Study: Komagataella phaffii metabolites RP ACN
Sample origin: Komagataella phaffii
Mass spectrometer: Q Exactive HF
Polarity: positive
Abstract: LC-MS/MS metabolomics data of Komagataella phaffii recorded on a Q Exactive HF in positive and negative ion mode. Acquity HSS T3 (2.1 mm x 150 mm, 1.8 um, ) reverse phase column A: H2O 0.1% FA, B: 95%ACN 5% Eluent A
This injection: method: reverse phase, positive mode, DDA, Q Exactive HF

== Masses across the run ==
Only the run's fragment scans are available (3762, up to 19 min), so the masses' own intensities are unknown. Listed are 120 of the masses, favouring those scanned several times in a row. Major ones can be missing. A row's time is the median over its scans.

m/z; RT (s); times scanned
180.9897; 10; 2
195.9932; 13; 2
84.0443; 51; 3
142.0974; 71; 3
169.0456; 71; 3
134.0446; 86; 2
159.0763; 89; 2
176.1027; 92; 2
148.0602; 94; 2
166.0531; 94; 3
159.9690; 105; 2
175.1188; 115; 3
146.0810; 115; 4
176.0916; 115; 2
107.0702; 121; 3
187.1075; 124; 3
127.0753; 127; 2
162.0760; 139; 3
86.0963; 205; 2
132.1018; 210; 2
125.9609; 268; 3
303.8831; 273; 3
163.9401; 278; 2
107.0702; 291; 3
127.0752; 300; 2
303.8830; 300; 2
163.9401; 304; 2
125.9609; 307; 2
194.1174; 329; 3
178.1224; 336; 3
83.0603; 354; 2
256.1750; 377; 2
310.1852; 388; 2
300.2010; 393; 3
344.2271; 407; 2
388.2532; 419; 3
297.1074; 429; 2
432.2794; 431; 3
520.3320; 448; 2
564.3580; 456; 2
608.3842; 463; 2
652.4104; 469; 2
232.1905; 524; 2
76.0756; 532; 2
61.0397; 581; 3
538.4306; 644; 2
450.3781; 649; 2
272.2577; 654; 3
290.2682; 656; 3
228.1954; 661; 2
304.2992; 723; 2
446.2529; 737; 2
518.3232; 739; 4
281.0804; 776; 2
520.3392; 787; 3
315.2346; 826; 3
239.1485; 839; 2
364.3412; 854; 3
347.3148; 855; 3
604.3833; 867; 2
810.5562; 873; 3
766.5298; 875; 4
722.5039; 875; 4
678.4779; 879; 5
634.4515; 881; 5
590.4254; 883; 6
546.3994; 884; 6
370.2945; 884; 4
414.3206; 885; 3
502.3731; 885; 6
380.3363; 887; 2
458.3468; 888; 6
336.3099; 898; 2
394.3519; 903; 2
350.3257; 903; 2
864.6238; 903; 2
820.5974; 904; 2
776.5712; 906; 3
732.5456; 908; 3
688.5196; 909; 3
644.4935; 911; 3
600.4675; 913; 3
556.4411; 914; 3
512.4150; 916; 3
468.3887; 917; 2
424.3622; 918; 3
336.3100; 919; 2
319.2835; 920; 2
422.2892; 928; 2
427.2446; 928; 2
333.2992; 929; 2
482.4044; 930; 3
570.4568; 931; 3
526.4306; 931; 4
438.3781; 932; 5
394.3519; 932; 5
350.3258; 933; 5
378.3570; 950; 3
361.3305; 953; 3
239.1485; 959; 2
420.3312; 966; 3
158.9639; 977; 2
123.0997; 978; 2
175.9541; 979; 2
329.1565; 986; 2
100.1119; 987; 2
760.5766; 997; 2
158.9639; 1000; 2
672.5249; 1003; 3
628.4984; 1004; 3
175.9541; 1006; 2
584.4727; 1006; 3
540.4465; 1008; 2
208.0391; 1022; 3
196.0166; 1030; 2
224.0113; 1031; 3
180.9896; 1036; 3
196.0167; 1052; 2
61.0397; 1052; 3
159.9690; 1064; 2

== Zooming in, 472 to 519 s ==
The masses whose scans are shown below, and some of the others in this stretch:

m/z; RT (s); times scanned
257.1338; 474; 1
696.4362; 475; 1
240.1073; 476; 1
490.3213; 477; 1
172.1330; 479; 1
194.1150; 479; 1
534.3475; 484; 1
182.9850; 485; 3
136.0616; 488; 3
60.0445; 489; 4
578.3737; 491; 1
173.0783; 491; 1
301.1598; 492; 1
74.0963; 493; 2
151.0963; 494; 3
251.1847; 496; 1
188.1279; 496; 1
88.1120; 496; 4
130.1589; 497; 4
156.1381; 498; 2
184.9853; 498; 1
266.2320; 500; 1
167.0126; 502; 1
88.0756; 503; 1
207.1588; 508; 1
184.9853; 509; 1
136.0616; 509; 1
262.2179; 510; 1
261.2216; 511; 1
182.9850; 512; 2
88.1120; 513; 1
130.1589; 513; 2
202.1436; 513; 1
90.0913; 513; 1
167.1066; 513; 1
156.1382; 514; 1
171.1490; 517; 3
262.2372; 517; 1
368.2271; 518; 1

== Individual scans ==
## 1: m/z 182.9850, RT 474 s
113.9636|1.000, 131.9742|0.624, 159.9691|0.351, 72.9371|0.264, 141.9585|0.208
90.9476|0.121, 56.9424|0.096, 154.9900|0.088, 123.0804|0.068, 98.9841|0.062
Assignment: Likely inorganic or metal-containing ion. Confidence 0.80.

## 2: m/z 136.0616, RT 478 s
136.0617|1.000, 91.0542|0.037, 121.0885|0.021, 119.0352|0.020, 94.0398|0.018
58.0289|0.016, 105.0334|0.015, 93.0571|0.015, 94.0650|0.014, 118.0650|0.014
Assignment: Composition C5H6N5+; not identified further.

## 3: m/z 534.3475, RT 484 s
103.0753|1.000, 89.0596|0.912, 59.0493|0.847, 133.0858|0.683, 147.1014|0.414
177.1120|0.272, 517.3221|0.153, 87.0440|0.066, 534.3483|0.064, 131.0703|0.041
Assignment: Likely COCCOCCOCCOCCOCCOCCOCCOCCOCCOCCOCCO (C23H48O12, [M+NH4]+). Confidence 0.72.
Structure candidates for C23H48O12 [M+NH4]+, most likely first: COCCOCCOCCOCCOCCOCCOCCOCCOCCOCCOCCO, p=0.72; other, p=0.28
Peak assignments: 59.0493 C3H7O+; 87.0440 C4H7O2+; 89.0596 C4H9O2+; 103.0753 C5H11O2+; 131.0703 C6H11O3+; 133.0858 C6H13O3+; 147.1014 C7H15O3+; 177.1120 C8H17O4+; 517.3221 C23H49O12+ (NH3 lost); 534.3483 precursor

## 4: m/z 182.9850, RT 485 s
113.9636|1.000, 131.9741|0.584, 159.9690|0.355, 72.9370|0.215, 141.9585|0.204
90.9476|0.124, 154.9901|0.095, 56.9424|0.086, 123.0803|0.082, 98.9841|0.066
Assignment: Likely inorganic or metal-containing ion. Confidence 0.80.

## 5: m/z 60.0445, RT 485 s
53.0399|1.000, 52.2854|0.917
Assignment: Composition C2H6NO+; not identified further. May be an in-source fragment. Much of the strong signal is not assigned to this ion.

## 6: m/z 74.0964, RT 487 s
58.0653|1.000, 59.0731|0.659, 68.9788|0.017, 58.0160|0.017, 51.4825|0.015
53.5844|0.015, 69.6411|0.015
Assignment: Likely formula C4H11N ([M+H]+, ion C4H12N+). Confidence 0.98.
Peak assignments: 58.0653 C3H8N+ (CH4 lost)

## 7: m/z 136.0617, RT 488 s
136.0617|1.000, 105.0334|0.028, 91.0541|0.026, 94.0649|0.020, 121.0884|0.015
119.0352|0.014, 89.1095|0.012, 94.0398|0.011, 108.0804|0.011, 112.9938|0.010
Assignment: Composition C5H6N5+; not identified further.

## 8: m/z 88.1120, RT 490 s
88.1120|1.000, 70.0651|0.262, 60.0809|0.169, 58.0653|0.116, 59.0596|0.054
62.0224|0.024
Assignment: Likely formula C5H13N ([M+H]+, ion C5H14N+).

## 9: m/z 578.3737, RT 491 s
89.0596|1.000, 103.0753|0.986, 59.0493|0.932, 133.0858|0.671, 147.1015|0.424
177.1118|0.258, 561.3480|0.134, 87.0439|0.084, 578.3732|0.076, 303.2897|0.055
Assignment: Likely COCCOCCOCCOCCOCCOCCOCCOCCOCCOCCOCCOCCO (C25H52O13, [M+NH4]+). Confidence 0.73. Likely class: Organooxygen compounds.
Structure candidates for C25H52O13 [M+NH4]+, most likely first: COCCOCCOCCOCCOCCOCCOCCOCCOCCOCCOCCOCCO, p=0.73; other, p=0.27
Peak assignments: 59.0493 C3H7O+; 87.0439 C4H7O2+; 89.0596 C4H9O2+; 103.0753 C5H11O2+; 133.0858 C6H13O3+; 147.1015 C7H15O3+; 177.1118 C8H17O4+; 303.2897 C18H39O3+; 561.3480 C25H53O13+ (NH3 lost); 578.3732 precursor

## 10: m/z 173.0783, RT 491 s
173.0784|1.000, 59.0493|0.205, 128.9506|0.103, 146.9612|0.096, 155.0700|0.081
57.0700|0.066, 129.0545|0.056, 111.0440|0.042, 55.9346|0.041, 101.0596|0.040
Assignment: Composition C6H14NaO4+; not identified further. Another ion of the same compound would help confirm this.

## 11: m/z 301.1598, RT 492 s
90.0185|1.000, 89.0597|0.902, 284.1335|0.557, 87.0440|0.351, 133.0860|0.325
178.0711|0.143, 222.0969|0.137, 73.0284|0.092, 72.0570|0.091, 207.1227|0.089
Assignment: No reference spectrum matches. Tentative formulas, best first: C10H25N2O8+, score 0.35. Mass differences fit NH3 to 284.1335. Low-mass fragments fit 133.0860 C6H13O3+, 89.0597 C4H9O2+, 87.0440 C4H7O2+, 73.0284 C3H5O2+.

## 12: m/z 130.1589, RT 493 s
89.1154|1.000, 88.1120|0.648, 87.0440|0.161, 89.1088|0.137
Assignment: Composition C8H20N+; not identified further. Much of the strong signal is not assigned to this ion.

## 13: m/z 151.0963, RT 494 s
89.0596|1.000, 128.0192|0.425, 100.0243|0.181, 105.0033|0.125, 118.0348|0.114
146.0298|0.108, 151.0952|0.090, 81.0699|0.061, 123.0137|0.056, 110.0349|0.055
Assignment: Tentatively Triethylene glycol, OCCOCCOCCO or a related isomer (C6H14O4, [M+H]+). Confidence 0.52.
Structure candidates for C6H14O4 [M+H]+, most likely first: Triethylene glycol, OCCOCCOCCO, p=0.46; other, p=0.54
Peak assignments: 89.0596 C4H9O2+ (C2H6O2 lost); 151.0952 precursor

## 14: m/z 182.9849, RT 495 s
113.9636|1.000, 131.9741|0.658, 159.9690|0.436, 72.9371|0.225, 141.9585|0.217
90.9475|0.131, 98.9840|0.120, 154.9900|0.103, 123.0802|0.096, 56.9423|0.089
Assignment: Likely inorganic or metal-containing ion. Confidence 0.80.

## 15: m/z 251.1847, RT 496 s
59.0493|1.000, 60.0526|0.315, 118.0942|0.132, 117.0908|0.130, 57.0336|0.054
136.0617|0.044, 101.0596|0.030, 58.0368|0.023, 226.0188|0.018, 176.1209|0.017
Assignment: [M+H]+ of C12H26O5; best candidate, uncertain: Tetrapropylene glycol, CC(O)COC(C)COC(C)COC(C)CO. Confidence 0.67.
Structure candidates for C12H26O5 [M+H]+, most likely first: Tetrapropylene glycol, CC(O)COC(C)COC(C)COC(C)CO, p=0.67; CC(O)COC(C)COCC(C)OCC(C)O, p=0.05; other, p=0.28
Peak assignments: 57.0336 C3H5O+; 59.0493 C3H7O+; 117.0908 C6H13O2+

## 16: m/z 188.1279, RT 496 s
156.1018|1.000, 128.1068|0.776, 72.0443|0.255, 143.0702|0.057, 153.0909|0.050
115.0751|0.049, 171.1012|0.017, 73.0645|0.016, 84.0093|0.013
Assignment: Likely formula C9H17NO3 ([M+H]+, ion C9H18NO3+). Confidence 0.96.
Structure candidates for C9H17NO3 [M+H]+, most likely first: methyl 6-(dimethylamino)-6-oxohexanoate, COC(=O)CCCCC(=O)N(C)C, p=0.07; 7-(dimethylamino)-7-oxoheptanoic acid, CN(C)C(=O)CCCCCC(=O)O, p=0.06; methyl 5-(dimethylamino)-2-methyl-5-oxopentanoate, COC(=O)C(C)CCC(=O)N(C)C, p=0.05; other, p=0.82
Peak assignments: 72.0443 C3H6NO+; 115.0751 C6H11O2+ (C3H7NO lost); 128.1068 C7H14NO+ (C2H4O2 lost); 143.0702 C7H11O3+ (C2H7N lost); 153.0909 C9H13O2+ (H2O + NH3 lost); 156.1018 C8H14NO2+ (CH4O lost)

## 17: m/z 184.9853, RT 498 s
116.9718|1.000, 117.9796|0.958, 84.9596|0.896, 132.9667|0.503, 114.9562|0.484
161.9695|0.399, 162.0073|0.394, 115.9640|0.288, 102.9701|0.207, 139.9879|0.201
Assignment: Likely inorganic or metal-containing ion. Confidence 0.80.

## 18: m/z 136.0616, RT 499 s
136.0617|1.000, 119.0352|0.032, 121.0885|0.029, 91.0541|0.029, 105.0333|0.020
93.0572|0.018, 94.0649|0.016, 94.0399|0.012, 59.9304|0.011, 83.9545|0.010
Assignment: Composition C5H6N5+; not identified further.

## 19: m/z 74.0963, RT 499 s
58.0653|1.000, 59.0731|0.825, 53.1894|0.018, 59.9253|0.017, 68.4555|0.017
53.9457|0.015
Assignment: Likely formula C4H11N ([M+H]+, ion C4H12N+). Confidence 0.98.
Peak assignments: 58.0653 C3H8N+ (CH4 lost)

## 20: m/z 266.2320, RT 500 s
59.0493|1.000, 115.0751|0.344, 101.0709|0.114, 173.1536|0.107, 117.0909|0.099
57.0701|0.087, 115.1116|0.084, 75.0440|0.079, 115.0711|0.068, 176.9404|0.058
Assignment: Tentatively Tri(propylene glycol) butyl ether, CCCCOCC(C)OCC(C)OCC(C)O or a related isomer (C13H28O4, [M+NH4]+). Confidence 0.53. Likely class: Organooxygen compounds.
Structure candidates for C13H28O4 [M+NH4]+, most likely first: Tri(propylene glycol) butyl ether, CCCCOCC(C)OCC(C)OCC(C)O, p=0.18; 3-[3-(3-butoxypropoxy)propoxy]propan-1-ol, CCCCOCCCOCCCOCCCO, p=0.14; other, p=0.68
Peak assignments: 57.0701 C4H9+; 59.0493 C3H7O+; 75.0440 C3H7O2+; 115.0751 C6H11O2+; 115.1116 C7H15O+; 117.0909 C6H13O2+; 173.1536 C10H21O2+

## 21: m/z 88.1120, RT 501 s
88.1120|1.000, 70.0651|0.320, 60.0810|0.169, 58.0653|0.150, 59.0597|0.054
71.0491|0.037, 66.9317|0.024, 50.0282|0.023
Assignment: Likely formula C5H13N ([M+H]+, ion C5H14N+).

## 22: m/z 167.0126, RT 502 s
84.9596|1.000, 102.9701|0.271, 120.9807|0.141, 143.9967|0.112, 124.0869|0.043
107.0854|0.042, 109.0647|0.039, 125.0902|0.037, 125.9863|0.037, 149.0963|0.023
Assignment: Likely inorganic or metal-containing ion. Confidence 0.80.

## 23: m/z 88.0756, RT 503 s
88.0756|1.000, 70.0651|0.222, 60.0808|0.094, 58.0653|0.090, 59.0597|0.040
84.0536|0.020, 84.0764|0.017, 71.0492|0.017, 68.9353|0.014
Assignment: Best ion formula, uncertain: C4H10NO+. This spectrum alone may not be enough to confirm it. Confidence 0.82.
Peak assignments: 58.0653 C3H8N+ (CH2O lost); 60.0808 C3H10N+ (CO lost); 70.0651 C4H8N+ (H2O lost); 71.0492 C4H7O+ (NH3 lost); 88.0756 precursor

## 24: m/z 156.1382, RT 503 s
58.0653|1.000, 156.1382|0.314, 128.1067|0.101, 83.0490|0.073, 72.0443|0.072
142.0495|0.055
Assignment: Likely Triacetonamine, CC1(C)CC(=O)CC(C)(C)N1 (C9H17NO, [M+H]+). Confidence 0.80.
Structure candidates for C9H17NO [M+H]+, most likely first: Triacetonamine, CC1(C)CC(=O)CC(C)(C)N1, p=0.80; other, p=0.20
Peak assignments: 58.0653 C3H8N+ (C6H10O lost); 72.0443 C3H6NO+ (C6H12 lost); 83.0490 C5H7O+ (C4H11N lost); 128.1067 C7H14NO+ (C2H4 lost); 156.1382 precursor

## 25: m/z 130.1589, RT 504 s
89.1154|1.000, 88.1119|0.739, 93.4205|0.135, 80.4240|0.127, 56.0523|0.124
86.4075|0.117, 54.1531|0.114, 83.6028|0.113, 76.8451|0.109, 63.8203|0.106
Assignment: Composition C8H20N+; not identified further. Much of the strong signal is not assigned to this ion.

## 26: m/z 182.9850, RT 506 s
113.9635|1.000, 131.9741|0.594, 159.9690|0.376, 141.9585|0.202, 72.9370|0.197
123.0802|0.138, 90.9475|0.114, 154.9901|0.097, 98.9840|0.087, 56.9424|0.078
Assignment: Likely inorganic or metal-containing ion. Confidence 0.80.

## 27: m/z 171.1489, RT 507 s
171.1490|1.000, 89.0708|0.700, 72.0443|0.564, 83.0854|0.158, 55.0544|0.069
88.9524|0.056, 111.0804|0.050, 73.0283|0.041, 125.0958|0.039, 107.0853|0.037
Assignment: [M+H]+ of C9H18N2O; best candidate, uncertain: 3-Cyclohexyl-1,1-dimethylurea, CN(C)C(=O)NC1CCCCC1. Confidence 0.54.
Structure candidates for C9H18N2O [M+H]+, most likely first: 3-Cyclohexyl-1,1-dimethylurea, CN(C)C(=O)NC1CCCCC1, p=0.54; other, p=0.46
Peak assignments: 55.0544 C4H7+; 72.0443 C3H6NO+ (C6H13N lost); 83.0854 C6H11+ (C3H8N2O lost); 89.0708 C3H9N2O+ (C6H10 lost); 107.0853 C8H11+; 111.0804 C7H11O+ (C2H8N2 lost); 125.0958 C8H13O+ (CH6N2 lost); 171.1490 precursor

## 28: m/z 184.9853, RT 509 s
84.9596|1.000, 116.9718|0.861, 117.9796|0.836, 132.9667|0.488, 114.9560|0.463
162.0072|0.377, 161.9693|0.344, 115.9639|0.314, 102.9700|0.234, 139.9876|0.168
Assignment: Likely inorganic or metal-containing ion. Confidence 0.80.

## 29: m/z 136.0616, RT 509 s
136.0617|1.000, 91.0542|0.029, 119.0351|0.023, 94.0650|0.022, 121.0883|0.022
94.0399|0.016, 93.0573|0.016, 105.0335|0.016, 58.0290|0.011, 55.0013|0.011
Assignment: Composition C5H6N5+; not identified further.

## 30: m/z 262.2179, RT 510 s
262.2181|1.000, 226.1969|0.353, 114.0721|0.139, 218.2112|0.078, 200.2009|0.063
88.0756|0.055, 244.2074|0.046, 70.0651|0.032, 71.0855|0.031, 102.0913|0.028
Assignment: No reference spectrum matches. No confident formula. Mass differences fit H2O to 244.2074, 2 H2O to 226.1969. Low-mass fragments fit 102.0913 C5H12NO+, 88.0756 C4H10NO+, 71.0855 C5H11+, 70.0651 C4H8N+.

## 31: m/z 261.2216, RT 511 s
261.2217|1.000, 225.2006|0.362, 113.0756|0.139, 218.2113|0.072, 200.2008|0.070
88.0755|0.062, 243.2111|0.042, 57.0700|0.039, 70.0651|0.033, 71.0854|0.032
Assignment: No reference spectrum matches. No confident formula. Mass differences fit H2O to 243.2111, 2 H2O to 225.2006. Low-mass fragments fit 71.0854 C5H11+, 57.0700 C4H9+.

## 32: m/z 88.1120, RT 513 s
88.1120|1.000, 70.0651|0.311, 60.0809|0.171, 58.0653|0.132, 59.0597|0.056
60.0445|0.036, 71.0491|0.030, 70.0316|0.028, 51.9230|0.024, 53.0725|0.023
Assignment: Likely formula C5H13N ([M+H]+, ion C5H14N+).

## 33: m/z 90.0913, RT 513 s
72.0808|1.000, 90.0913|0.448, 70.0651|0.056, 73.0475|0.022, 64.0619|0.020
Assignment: Tentatively Dimethylethanolamine, CN(C)CCO or a related isomer (C4H11NO, [M+H]+). Confidence 0.51.
Structure candidates for C4H11NO [M+H]+, most likely first: Dimethylethanolamine, CN(C)CCO, p=0.47; other, p=0.53
Peak assignments: 72.0808 C4H10N+ (H2O lost); 90.0913 precursor

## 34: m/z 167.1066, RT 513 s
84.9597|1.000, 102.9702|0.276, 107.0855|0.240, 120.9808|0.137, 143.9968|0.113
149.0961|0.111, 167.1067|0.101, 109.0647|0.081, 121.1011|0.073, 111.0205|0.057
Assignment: Best ion formula, uncertain: C10H15O2+. May be an in-source fragment. Much of the strong signal is not assigned to this ion.

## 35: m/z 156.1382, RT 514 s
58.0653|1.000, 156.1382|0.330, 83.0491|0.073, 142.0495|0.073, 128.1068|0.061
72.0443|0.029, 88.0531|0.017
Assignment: Likely Triacetonamine, CC1(C)CC(=O)CC(C)(C)N1 (C9H17NO, [M+H]+). Confidence 0.80.
Structure candidates for C9H17NO [M+H]+, most likely first: Triacetonamine, CC1(C)CC(=O)CC(C)(C)N1, p=0.80; other, p=0.20
Peak assignments: 58.0653 C3H8N+ (C6H10O lost); 83.0491 C5H7O+ (C4H11N lost); 128.1068 C7H14NO+ (C2H4 lost); 156.1382 precursor

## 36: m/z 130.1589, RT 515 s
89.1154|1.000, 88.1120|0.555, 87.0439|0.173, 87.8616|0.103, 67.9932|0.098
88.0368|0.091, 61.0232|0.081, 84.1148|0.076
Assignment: Composition C8H20N+; not identified further. Much of the strong signal is not assigned to this ion.

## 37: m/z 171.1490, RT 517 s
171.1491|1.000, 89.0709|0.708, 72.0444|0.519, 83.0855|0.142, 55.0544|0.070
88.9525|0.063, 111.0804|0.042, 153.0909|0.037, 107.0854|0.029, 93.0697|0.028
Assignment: [M+H]+ of C9H18N2O; best candidate, uncertain: 3-Cyclohexyl-1,1-dimethylurea, CN(C)C(=O)NC1CCCCC1. Confidence 0.54.
Structure candidates for C9H18N2O [M+H]+, most likely first: 3-Cyclohexyl-1,1-dimethylurea, CN(C)C(=O)NC1CCCCC1, p=0.54; other, p=0.46
Peak assignments: 55.0544 C4H7+; 72.0444 C3H6NO+ (C6H13N lost); 83.0855 C6H11+ (C3H8N2O lost); 89.0709 C3H9N2O+ (C6H10 lost); 107.0854 C8H11+; 111.0804 C7H11O+ (C2H8N2 lost); 171.1491 precursor

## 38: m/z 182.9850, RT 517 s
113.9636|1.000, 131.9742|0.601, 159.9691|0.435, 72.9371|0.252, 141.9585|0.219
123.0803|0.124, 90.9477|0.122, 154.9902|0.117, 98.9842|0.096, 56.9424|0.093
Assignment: Likely inorganic or metal-containing ion. Confidence 0.80.

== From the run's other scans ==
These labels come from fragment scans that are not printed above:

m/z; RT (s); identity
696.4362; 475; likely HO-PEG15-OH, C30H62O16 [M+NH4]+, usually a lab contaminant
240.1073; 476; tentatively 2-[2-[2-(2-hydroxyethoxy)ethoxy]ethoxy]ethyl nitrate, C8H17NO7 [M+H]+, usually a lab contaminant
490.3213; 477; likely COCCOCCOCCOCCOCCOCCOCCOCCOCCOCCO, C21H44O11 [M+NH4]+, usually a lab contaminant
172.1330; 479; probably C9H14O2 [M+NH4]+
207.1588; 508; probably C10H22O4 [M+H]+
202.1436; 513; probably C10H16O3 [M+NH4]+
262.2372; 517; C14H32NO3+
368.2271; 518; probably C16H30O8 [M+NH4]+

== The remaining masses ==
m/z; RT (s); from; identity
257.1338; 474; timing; probably [M+NH4]+ of the molecule that gives 240.1073 (C8H17NO7), usually a lab contaminant
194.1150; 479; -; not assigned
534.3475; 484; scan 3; likely COCCOCCOCCOCCOCCOCCOCCOCCOCCOCCOCCO, C23H48O12 [M+NH4]+, usually a lab contaminant
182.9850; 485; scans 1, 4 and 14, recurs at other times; probably an inorganic or metal-containing ion (perhaps background, or a peak's tail)
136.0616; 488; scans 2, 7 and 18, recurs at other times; probably C5H6N5+ (perhaps background, or a peak's tail)
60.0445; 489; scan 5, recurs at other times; probably C2H6NO+ (the spectrum may be mixed) (perhaps background, or a peak's tail)
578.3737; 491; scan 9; likely COCCOCCOCCOCCOCCOCCOCCOCCOCCOCCOCCOCCO, C25H52O13 [M+NH4]+, usually a lab contaminant
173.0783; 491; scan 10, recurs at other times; probably C6H14NaO4+ (perhaps background, or a peak's tail)
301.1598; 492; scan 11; not assigned
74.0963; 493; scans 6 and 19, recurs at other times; probably C4H11N [M+H]+ (perhaps background, or a peak's tail)
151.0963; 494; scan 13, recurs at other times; tentatively Triethylene glycol or an isomer, C6H14O4 [M+H]+, usually a lab contaminant (perhaps background, or a peak's tail)
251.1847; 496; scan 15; tentatively Tetrapropylene glycol, C12H26O5 [M+H]+, usually a lab contaminant
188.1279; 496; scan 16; probably C9H17NO3 [M+H]+
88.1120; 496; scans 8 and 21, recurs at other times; probably C5H13N [M+H]+ (perhaps background, or a peak's tail)
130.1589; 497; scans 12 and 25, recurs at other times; probably C8H20N+ (the spectrum may be mixed) (perhaps background, or a peak's tail)
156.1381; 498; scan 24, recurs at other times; likely Triacetonamine, C9H17NO [M+H]+, usually a lab contaminant (perhaps background, or a peak's tail)
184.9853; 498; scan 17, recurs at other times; probably an inorganic or metal-containing ion (perhaps background, or a peak's tail)
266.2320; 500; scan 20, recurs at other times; tentatively Tri(propylene glycol) butyl ether or an isomer, C13H28O4 [M+NH4]+, usually a lab contaminant (perhaps background, or a peak's tail)
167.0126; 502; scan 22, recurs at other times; probably an inorganic or metal-containing ion (perhaps background, or a peak's tail)
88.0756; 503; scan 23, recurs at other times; tentatively C4H10NO+ (perhaps background, or a peak's tail)
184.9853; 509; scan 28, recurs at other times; probably an inorganic or metal-containing ion (perhaps background, or a peak's tail)
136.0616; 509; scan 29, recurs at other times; probably C5H6N5+ (perhaps background, or a peak's tail)
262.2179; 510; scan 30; not assigned
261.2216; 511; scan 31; not assigned
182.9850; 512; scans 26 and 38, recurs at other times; probably an inorganic or metal-containing ion (perhaps background, or a peak's tail)
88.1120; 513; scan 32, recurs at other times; probably C5H13N [M+H]+ (perhaps background, or a peak's tail)
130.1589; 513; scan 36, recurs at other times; probably C8H20N+ (the spectrum may be mixed) (perhaps background, or a peak's tail)
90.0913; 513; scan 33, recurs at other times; tentatively Dimethylethanolamine or an isomer, C4H11NO [M+H]+ (perhaps background, or a peak's tail)
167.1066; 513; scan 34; tentatively C10H15O2+ (the spectrum may be mixed)
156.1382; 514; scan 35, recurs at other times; likely Triacetonamine, C9H17NO [M+H]+, usually a lab contaminant (perhaps background, or a peak's tail)
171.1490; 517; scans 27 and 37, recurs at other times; tentatively 3-Cyclohexyl-1,1-dimethylurea, C9H18N2O [M+H]+ (perhaps background, or a peak's tail)

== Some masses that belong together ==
- At 476 s, 2 masses probably come from one molecule, tentatively 2-[2-[2-(2-hydroxyethoxy)ethoxy]ethoxy]ethyl nitrate (C8H17NO7), usually a lab contaminant: 240.1073 [M+H]+ and 257.1338 [M+NH4]+.